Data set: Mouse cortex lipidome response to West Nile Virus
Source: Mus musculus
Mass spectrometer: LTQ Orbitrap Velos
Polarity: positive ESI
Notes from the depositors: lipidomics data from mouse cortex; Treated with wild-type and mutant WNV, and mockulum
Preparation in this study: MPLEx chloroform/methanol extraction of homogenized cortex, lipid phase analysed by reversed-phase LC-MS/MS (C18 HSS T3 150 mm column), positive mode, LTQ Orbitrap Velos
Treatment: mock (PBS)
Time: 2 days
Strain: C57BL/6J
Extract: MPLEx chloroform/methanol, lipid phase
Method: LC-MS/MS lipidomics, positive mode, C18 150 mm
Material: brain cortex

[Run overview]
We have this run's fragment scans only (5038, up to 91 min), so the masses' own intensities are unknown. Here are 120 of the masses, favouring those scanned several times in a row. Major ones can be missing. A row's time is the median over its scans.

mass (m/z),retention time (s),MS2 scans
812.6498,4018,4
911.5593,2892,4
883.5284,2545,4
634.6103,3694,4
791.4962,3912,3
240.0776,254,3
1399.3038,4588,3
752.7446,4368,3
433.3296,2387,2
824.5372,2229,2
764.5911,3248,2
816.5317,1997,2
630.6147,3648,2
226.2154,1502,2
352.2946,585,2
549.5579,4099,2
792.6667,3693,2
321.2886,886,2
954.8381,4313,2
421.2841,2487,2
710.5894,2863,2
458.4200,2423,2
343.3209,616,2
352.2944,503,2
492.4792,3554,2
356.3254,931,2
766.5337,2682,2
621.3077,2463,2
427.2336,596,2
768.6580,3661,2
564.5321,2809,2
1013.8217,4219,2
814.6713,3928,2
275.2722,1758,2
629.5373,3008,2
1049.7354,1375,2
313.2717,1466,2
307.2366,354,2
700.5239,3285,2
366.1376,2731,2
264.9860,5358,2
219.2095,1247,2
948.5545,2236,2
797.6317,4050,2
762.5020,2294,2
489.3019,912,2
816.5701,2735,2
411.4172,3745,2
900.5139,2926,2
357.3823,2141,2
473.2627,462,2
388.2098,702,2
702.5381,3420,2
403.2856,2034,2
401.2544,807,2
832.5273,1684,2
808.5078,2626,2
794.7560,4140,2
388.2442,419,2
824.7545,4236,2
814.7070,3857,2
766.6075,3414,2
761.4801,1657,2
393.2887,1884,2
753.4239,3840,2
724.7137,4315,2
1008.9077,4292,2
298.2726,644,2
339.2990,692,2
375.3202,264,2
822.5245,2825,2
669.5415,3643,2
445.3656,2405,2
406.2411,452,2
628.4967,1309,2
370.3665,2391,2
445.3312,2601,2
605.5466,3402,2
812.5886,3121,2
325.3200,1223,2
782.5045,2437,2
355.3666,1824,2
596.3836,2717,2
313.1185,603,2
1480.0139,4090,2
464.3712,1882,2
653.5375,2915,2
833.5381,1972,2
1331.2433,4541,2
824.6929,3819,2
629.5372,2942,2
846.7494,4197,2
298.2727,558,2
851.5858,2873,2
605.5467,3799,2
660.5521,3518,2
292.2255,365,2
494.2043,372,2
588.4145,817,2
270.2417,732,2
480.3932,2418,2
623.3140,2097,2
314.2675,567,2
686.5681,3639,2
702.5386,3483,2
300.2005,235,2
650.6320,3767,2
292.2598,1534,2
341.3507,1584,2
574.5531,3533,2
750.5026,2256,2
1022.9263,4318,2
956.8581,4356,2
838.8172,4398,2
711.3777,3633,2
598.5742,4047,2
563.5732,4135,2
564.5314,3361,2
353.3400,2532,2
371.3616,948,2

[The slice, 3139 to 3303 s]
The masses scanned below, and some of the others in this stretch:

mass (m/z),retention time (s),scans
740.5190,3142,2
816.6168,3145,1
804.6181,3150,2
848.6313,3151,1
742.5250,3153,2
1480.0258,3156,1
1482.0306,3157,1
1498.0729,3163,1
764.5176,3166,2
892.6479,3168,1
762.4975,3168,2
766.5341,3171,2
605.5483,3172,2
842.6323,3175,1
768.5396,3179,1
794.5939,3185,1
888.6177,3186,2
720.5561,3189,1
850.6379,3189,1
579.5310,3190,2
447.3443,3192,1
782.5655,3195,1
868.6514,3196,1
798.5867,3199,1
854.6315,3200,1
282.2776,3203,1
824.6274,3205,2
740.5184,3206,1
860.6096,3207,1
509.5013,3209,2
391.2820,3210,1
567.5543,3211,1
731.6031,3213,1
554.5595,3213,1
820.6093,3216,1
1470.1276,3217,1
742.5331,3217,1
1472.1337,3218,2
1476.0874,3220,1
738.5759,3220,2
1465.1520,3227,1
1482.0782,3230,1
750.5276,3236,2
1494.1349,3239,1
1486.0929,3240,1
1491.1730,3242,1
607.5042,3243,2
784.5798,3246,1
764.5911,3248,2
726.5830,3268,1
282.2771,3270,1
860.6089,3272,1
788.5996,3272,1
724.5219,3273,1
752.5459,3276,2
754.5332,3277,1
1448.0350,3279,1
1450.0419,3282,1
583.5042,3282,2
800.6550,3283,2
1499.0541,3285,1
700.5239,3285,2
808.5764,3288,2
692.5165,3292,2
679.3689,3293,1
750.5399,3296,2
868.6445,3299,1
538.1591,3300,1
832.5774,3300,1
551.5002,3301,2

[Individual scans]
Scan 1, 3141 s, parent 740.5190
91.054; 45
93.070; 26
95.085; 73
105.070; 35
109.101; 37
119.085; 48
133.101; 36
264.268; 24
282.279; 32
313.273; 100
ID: The ion is C41H75NO8P+. Estimated probability 1.00. Likely class: Glycerophospholipids.
Peak formulas, by exact mass: 91.054 C7H7+; 93.070 C7H9+; 95.085 C7H11+; 105.070 C8H9+; 109.101 C8H13+; 119.085 C9H11+; 133.101 C10H13+; 264.268 C18H34N+; 282.279 C18H36NO+; 313.273 C19H37O3+

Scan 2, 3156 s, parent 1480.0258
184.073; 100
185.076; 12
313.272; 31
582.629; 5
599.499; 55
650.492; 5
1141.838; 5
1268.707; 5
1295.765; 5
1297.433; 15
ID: Probably PE 36:4, C41H74NO8P, as [2M+H]+. This ion alone may not settle the call. Estimated probability 0.85.
Peak formulas, by exact mass: 184.073 C5H15NO4P+; 313.272 C19H37O3+

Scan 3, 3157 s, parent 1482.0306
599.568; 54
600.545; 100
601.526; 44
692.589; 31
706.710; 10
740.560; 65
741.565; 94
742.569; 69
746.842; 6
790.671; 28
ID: Ion formula probably C83H151O17P2+. This scan alone may not settle the call. Some main peaks are unassigned, so the spectrum may be mixed.

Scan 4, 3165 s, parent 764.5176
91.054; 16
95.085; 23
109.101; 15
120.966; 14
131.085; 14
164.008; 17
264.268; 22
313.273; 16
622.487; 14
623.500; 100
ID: Lipid: PE 38:6 (C43H74NO8P, [M+H]+).
Peak formulas, by exact mass: 91.054 C7H7+; 95.085 C7H11+; 109.101 C8H13+; 131.085 C10H11+; 264.268 C18H34N+; 313.273 C19H37O3+

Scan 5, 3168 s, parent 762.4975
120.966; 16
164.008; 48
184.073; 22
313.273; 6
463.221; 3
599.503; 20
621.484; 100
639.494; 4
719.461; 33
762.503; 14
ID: The ion is C41H74NNaO8P+. Estimated probability 0.94. Likely class: Glycerophospholipids.
Peak formulas, by exact mass: 164.008 C2H8NNaO4P+; 313.273 C19H37O3+; 599.503 C39H67O4+ (C2H7NNaO4P lost); 719.461 C39H69NaO8P+ (C2H5N lost); 762.503 C41H74NNaO8P+ precursor

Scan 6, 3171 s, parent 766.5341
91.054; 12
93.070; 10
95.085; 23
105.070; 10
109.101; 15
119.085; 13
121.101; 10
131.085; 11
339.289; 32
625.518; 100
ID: The ion is C43H77NO8P+. Estimated probability 1.00.
Peak formulas, by exact mass: 91.054 C7H7+; 93.070 C7H9+; 95.085 C7H11+; 105.070 C8H9+; 109.101 C8H13+; 119.085 C9H11+; 121.101 C9H13+; 131.085 C10H11+; 339.289 C21H39O3+; 625.518 C41H69O4+ (C2H8NO4P lost)

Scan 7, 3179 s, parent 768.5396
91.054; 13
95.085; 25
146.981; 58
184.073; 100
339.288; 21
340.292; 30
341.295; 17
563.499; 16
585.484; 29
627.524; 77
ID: Losses from the precursor: C2H8NO4P to 627.524. Low-mass fragments fit 95.085 C7H11+, 91.054 C7H7+. No formula scored well. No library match.

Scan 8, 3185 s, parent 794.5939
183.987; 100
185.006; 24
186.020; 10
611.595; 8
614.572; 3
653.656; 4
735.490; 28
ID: Ion formula probably C46H83NO7P+. The selected precursor is its M+2 isotope peak.

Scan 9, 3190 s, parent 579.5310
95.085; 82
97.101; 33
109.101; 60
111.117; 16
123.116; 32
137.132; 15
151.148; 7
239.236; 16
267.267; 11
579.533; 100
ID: The ion is C37H71O4+. Estimated probability 1.00. Likely class: Glycerolipids.
Peak formulas, by exact mass: 95.085 C7H11+; 97.101 C7H13+; 109.101 C8H13+; 111.117 C8H15+; 123.116 C9H15+; 137.132 C10H17+; 151.148 C11H19+; 239.236 C16H31O+; 267.267 C18H35O+; 579.533 C37H71O4+ precursor

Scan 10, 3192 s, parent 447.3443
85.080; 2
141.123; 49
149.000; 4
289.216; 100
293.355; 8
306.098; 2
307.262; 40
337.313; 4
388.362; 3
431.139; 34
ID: Ion formula probably C28H47O4+. Estimated probability 0.81.
Peak formulas, by exact mass: 289.216 C19H29O2+ (C9H18O2 lost); 307.262 C20H35O2+ (C8H12O2 lost)
Chance of each structure for C28H46O4 [M+H]+: C=C(CCC(C)(O)C1C(O)CC2C3C(O)C=C4CC(O)CCC4(C)C3CCC21C)C(C)C 11%; (2-nonanoyloxyphenyl) 9-ethylundecanoate, CCCCCCCCC(=O)Oc1ccccc1OC(=O)CCCCCCCC(CC)CC 3%; something else 86%

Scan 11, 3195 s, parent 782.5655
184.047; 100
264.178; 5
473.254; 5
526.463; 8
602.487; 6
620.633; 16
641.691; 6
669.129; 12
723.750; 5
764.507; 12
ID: Ion formula probably C44H81NO8P+.

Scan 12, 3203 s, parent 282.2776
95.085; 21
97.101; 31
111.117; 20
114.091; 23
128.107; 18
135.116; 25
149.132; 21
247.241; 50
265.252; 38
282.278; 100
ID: A weak lead: FA 18:1 amide, C18H35NO, [M+H]+. Estimated probability 0.53.
Peak formulas, by exact mass: 95.085 C7H11+ (C11H25NO lost); 97.101 C7H13+ (C11H23NO lost); 111.117 C8H15+ (C10H21NO lost); 114.091 C6H12NO+ (C12H24 lost); 128.107 C7H14NO+ (C11H22 lost); 135.116 C10H15+; 149.132 C11H17+; 247.241 C18H31+ (H2O + NH3 lost); 265.252 C18H33O+ (NH3 lost); 282.278 C18H36NO+ precursor

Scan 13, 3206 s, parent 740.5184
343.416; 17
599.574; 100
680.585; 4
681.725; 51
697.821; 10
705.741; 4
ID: Ion formula probably C41H75NO8P+. This scan alone may not settle the call. Some main peaks are unassigned, so the spectrum may be mixed.

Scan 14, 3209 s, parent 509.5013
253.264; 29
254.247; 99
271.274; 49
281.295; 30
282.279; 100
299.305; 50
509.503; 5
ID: The ion is C32H65N2O2+. Estimated probability 0.99. Likely class: Fatty Acyls.
Peak formulas, by exact mass: 253.264 C16H33N2+; 254.247 C16H32NO+; 271.274 C16H35N2O+; 281.295 C18H37N2+; 282.279 C18H36NO+; 299.305 C18H39N2O+; 509.503 C32H65N2O2+ precursor

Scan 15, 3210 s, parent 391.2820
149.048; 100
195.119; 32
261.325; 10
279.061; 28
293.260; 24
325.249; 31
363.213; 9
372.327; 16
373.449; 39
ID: Ion formula probably C24H39O4+. This scan alone may not settle the call.

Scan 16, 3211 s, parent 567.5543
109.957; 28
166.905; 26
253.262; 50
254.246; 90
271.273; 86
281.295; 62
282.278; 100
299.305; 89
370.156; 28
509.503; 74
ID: Candidate ion formulas, none certain: C34H71N4O2+, score 0.40. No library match.

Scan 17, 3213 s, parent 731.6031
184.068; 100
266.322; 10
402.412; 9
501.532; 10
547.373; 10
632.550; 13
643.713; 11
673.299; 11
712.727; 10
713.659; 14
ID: The ion is C41H84N2O6P+.

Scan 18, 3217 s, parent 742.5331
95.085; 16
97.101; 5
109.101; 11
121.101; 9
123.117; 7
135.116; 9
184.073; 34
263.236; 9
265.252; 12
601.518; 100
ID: The ion is C41H77NO8P+. Estimated probability 1.00. Likely class: Glycerophospholipids.
Peak formulas, by exact mass: 95.085 C7H11+; 97.101 C7H13+; 109.101 C8H13+; 121.101 C9H13+; 123.117 C9H15+; 135.116 C10H15+; 184.073 C5H15NO4P+; 263.236 C18H31O+; 265.252 C18H33O+; 601.518 C39H69O4+ (C2H8NO4P lost)

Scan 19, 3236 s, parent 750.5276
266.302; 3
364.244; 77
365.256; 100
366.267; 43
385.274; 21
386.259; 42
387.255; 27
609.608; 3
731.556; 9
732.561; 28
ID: Candidate ion formulas, none certain: C39H77NO10P+, score 0.09. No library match.

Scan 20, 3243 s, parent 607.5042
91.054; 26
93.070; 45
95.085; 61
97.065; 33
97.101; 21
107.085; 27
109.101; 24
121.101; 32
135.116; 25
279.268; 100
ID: Ion formula probably C41H67O3+.
Peak formulas, by exact mass: 91.054 C7H7+; 93.070 C7H9+; 95.085 C7H11+; 97.065 C6H9O+; 97.101 C7H13+; 107.085 C8H11+; 109.101 C8H13+; 121.101 C9H13+; 135.116 C10H15+; 279.268 C19H35O+

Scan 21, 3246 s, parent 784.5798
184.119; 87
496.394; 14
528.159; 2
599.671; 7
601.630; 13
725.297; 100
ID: Ion formula probably C44H83NO8P+. Some main peaks are unassigned, so the spectrum may be mixed.

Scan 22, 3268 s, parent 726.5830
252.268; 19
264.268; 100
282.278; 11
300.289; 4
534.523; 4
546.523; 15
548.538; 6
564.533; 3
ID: HexCer 18:1;O2/18:1, C42H79NO8, [M+H]+; hexosylceramide by its class-specific fragments.
Peak formulas, by exact mass: 252.268 C17H34N+; 264.268 C18H34N+; 282.278 C18H36NO+; 300.289 C18H38NO2+; 546.523 C36H68NO2+ (C6H12O6 lost); 548.538 C36H70NO2+ (C6H10O6 lost)

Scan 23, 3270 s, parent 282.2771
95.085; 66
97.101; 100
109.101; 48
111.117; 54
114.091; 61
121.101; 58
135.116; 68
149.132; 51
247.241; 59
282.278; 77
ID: A weak lead: FA 18:1 amide, C18H35NO, [M+H]+. Estimated probability 0.51.
Peak formulas, by exact mass: 95.085 C7H11+ (C11H25NO lost); 97.101 C7H13+ (C11H23NO lost); 109.101 C8H13+ (C10H23NO lost); 111.117 C8H15+ (C10H21NO lost); 114.091 C6H12NO+ (C12H24 lost); 121.101 C9H13+; 135.116 C10H15+; 149.132 C11H17+; 247.241 C18H31+ (H2O + NH3 lost); 282.278 C18H36NO+ precursor

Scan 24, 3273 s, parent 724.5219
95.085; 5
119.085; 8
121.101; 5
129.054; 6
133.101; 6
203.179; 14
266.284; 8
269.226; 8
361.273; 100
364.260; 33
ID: The ion is C41H75NO7P+. Estimated probability 1.00. Likely class: Glycerophospholipids.
Peak formulas, by exact mass: 95.085 C7H11+; 119.085 C9H11+; 121.101 C9H13+; 129.054 C6H9O3+; 133.101 C10H13+; 203.179 C15H23+; 266.284 C18H36N+; 269.226 C20H29+; 361.273 C23H37O3+; 364.260 C18H39NO4P+

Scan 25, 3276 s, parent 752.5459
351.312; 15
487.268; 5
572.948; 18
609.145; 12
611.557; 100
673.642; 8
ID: Ion formula probably C43H77NO7P+. The selected precursor is its M+2 isotope peak.

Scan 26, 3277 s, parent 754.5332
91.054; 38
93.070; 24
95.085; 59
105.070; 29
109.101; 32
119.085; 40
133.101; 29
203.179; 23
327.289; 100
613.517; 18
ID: Ion C42H77NO8P+, likely [M+H]+ of C42H76NO8P; structure open. Estimated probability 0.97. Likely class: Glycerophospholipids.
Peak formulas, by exact mass: 91.054 C7H7+; 93.070 C7H9+; 95.085 C7H11+; 105.070 C8H9+; 109.101 C8H13+; 119.085 C9H11+; 133.101 C10H13+; 203.179 C15H23+; 327.289 C20H39O3+; 613.517 C40H69O4+ (C2H8NO4P lost)

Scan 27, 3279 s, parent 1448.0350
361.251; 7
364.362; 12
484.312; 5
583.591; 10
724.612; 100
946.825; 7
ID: Ion formula probably C82H149N2O14P2+. This ion alone may not settle the call. Some main peaks are unassigned, so the spectrum may be mixed.

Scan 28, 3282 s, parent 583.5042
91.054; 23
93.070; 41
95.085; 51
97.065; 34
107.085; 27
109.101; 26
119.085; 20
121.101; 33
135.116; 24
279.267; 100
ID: Ion formula probably C39H67O3+. Estimated probability 0.51.
Peak formulas, by exact mass: 91.054 C7H7+; 93.070 C7H9+; 95.085 C7H11+; 97.065 C6H9O+; 107.085 C8H11+; 109.101 C8H13+; 119.085 C9H11+; 121.101 C9H13+; 135.116 C10H15+; 279.267 C19H35O+

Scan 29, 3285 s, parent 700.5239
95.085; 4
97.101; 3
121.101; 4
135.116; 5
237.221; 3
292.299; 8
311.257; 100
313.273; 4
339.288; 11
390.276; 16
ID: Probably PE O-34:3, C39H74NO7P, as [M+H]+. Estimated probability 0.89.
Peak formulas, by exact mass: 121.101 C9H13+; 135.116 C10H15+; 292.299 C20H38N+; 311.257 C19H35O3+; 339.288 C21H39O3+; 390.276 C20H41NO4P+

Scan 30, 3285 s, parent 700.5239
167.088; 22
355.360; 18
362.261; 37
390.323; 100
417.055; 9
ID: A weak lead: PE 34:1, C39H76NO8P, [M+H-H2O]+. Estimated probability 0.53.

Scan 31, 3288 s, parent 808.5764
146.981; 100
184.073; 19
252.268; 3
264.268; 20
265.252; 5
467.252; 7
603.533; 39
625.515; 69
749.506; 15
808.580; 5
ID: A weak lead: PC 36:2, C44H84NO8P, [M+Na]+. This scan alone may not settle the call. Estimated probability 0.60.
Peak formulas, by exact mass: 146.981 C2H5NaO4P+; 264.268 C18H34N+; 265.252 C18H33O+; 467.252 C23H41NaO6P+; 749.506 C41H75NaO8P+ (C3H9N lost); 808.580 C44H84NNaO8P+ precursor

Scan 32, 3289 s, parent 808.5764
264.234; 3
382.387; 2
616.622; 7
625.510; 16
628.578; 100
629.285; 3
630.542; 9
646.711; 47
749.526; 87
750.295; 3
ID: Ion formula probably C44H84NNaO8P+. This scan alone may not settle the call.

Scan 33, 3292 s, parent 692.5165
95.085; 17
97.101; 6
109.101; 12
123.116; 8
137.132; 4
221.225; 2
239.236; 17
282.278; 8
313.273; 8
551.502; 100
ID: PE 32:0, C37H74NO8P, [M+H]+; phosphatidylethanolamine by its class-specific fragments. Sum composition; the individual chains are not resolved.
Peak formulas, by exact mass: 95.085 C7H11+; 97.101 C7H13+; 109.101 C8H13+; 123.116 C9H15+; 239.236 C16H31O+; 282.278 C18H36NO+; 313.273 C19H37O3+; 551.502 C35H67O4+ (C2H8NO4P lost)

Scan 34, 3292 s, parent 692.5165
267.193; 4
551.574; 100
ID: The ion is C37H75NO8P+. This scan alone may not settle the call. Some main peaks are unassigned, so the spectrum may be mixed.

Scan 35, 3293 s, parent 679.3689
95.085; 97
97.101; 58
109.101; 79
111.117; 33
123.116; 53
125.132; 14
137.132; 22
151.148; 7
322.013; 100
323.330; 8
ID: Candidate ion formulas, none certain: C33H59O12S+, score 0.54. The first would be C33H58O12S as [M+H]+. If C33H59O12S+: peaks explained: 323.330 C22H43O+, 151.148 C11H19+, 137.132 C10H17+, 125.132 C9H17+, 123.116 C9H15+, 111.117 C8H15+, 109.101 C8H13+, 97.101 C7H13+, 95.085 C7H11+. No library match.

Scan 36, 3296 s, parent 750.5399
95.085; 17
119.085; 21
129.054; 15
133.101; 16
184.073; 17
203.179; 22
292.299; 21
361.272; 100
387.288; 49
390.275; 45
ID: The ion is C43H77NO7P+. Estimated probability 1.00. Likely class: Glycerophospholipids.
Peak formulas, by exact mass: 95.085 C7H11+; 119.085 C9H11+; 129.054 C6H9O3+; 133.101 C10H13+; 184.073 C5H15NO4P+; 203.179 C15H23+; 292.299 C20H38N+; 361.272 C23H37O3+; 387.288 C25H39O3+; 390.275 C20H41NO4P+

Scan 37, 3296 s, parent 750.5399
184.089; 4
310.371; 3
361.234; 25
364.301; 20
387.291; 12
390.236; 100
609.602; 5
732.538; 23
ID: Ion formula probably C43H77NO7P+. This scan alone may not settle the call.

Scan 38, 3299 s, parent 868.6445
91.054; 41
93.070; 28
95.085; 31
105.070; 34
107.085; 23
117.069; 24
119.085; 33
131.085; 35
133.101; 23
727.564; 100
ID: Low-mass fragments fit 133.101 C10H13+, 131.085 C10H11+, 119.085 C9H11+, 117.069 C9H9+, 107.085 C8H11+, 105.070 C8H9+, 95.085 C7H11+, 93.070 C7H9+, 91.054 C7H7+. No formula scored well. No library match.

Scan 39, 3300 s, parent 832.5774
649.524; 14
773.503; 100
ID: Ion formula probably C46H84NNaO8P+. This ion alone may not settle the call.

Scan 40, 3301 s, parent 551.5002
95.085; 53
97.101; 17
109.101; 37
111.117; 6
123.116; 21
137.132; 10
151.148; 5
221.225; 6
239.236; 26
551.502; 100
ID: The ion is C35H67O4+. Estimated probability 1.00.
Peak formulas, by exact mass: 95.085 C7H11+; 97.101 C7H13+; 109.101 C8H13+; 111.117 C8H15+; 123.116 C9H15+; 137.132 C10H17+; 151.148 C11H19+; 221.225 C16H29+; 239.236 C16H31O+; 551.502 C35H67O4+ precursor

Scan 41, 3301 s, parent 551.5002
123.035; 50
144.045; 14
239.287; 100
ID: The ion is C35H67O4+. This scan alone may not settle the call.

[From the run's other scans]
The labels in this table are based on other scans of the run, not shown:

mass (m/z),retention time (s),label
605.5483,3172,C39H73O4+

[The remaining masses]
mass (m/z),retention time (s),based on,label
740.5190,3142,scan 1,C41H75NO8P+
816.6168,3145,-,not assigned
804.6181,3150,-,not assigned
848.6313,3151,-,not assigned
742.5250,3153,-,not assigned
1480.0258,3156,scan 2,"likely PE 36:4, C41H74NO8P [2M+H]+"
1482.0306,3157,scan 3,tentatively C83H151O17P2+ (the spectrum may be mixed)
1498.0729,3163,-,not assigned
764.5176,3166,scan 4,"PE 38:6, C43H74NO8P [M+H]+"
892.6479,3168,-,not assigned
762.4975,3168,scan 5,C41H74NNaO8P+
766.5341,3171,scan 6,C43H77NO8P+
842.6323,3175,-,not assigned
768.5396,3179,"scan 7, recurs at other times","not assigned (perhaps background, or a peak's tail)"
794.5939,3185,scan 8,perhaps an isotope peak of C46H83NO7P+
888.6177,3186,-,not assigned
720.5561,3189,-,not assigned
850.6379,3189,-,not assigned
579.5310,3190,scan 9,C37H71O4+
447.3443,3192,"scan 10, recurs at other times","tentatively C28H47O4+ (perhaps background, or a peak's tail)"
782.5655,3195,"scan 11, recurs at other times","tentatively C44H81NO8P+ (perhaps background, or a peak's tail)"
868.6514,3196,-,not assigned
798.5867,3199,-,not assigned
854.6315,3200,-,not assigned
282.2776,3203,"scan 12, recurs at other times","tentatively FA 18:1 amide, C18H35NO [M+H]+, usually a lab contaminant (perhaps background, or a peak's tail)"
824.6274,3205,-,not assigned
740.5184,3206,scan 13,tentatively C41H75NO8P+ (the spectrum may be mixed)
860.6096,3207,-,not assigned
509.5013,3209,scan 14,C32H65N2O2+
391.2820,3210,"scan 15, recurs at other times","tentatively C24H39O4+ (perhaps background, or a peak's tail)"
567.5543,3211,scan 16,not assigned
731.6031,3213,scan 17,probably C41H84N2O6P+
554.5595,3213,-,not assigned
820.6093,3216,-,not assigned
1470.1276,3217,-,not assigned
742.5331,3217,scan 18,C41H77NO8P+
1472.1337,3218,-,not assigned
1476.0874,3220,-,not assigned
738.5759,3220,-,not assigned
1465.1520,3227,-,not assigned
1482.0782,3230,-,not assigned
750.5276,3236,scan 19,not assigned
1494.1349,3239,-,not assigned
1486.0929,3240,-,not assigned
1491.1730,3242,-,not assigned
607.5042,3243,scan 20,tentatively C41H67O3+
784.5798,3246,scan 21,tentatively C44H83NO8P+ (the spectrum may be mixed)
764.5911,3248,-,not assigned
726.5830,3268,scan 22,"HexCer 18:1;O2/18:1, C42H79NO8 [M+H]+"
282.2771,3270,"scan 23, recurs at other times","tentatively FA 18:1 amide, C18H35NO [M+H]+, usually a lab contaminant (perhaps background, or a peak's tail)"
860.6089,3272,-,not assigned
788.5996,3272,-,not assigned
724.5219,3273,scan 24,C41H75NO7P+
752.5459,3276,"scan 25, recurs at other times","perhaps an isotope peak of C43H77NO7P+ (perhaps background, or a peak's tail)"
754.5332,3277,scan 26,probably C42H76NO8P [M+H]+
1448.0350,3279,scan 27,tentatively C82H149N2O14P2+ (the spectrum may be mixed)
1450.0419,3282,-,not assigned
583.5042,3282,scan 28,tentatively C39H67O3+
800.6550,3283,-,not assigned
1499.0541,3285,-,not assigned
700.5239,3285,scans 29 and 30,"likely PE O-34:3, C39H74NO7P [M+H]+"
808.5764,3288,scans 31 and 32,"tentatively PC 36:2, C44H84NO8P [M+Na]+"
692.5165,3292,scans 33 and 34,"PE 32:0, C37H74NO8P [M+H]+"
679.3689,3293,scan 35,not assigned
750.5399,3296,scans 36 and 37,C43H77NO7P+
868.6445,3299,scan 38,not assigned
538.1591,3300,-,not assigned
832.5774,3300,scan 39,tentatively C46H84NNaO8P+
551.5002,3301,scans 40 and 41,C35H67O4+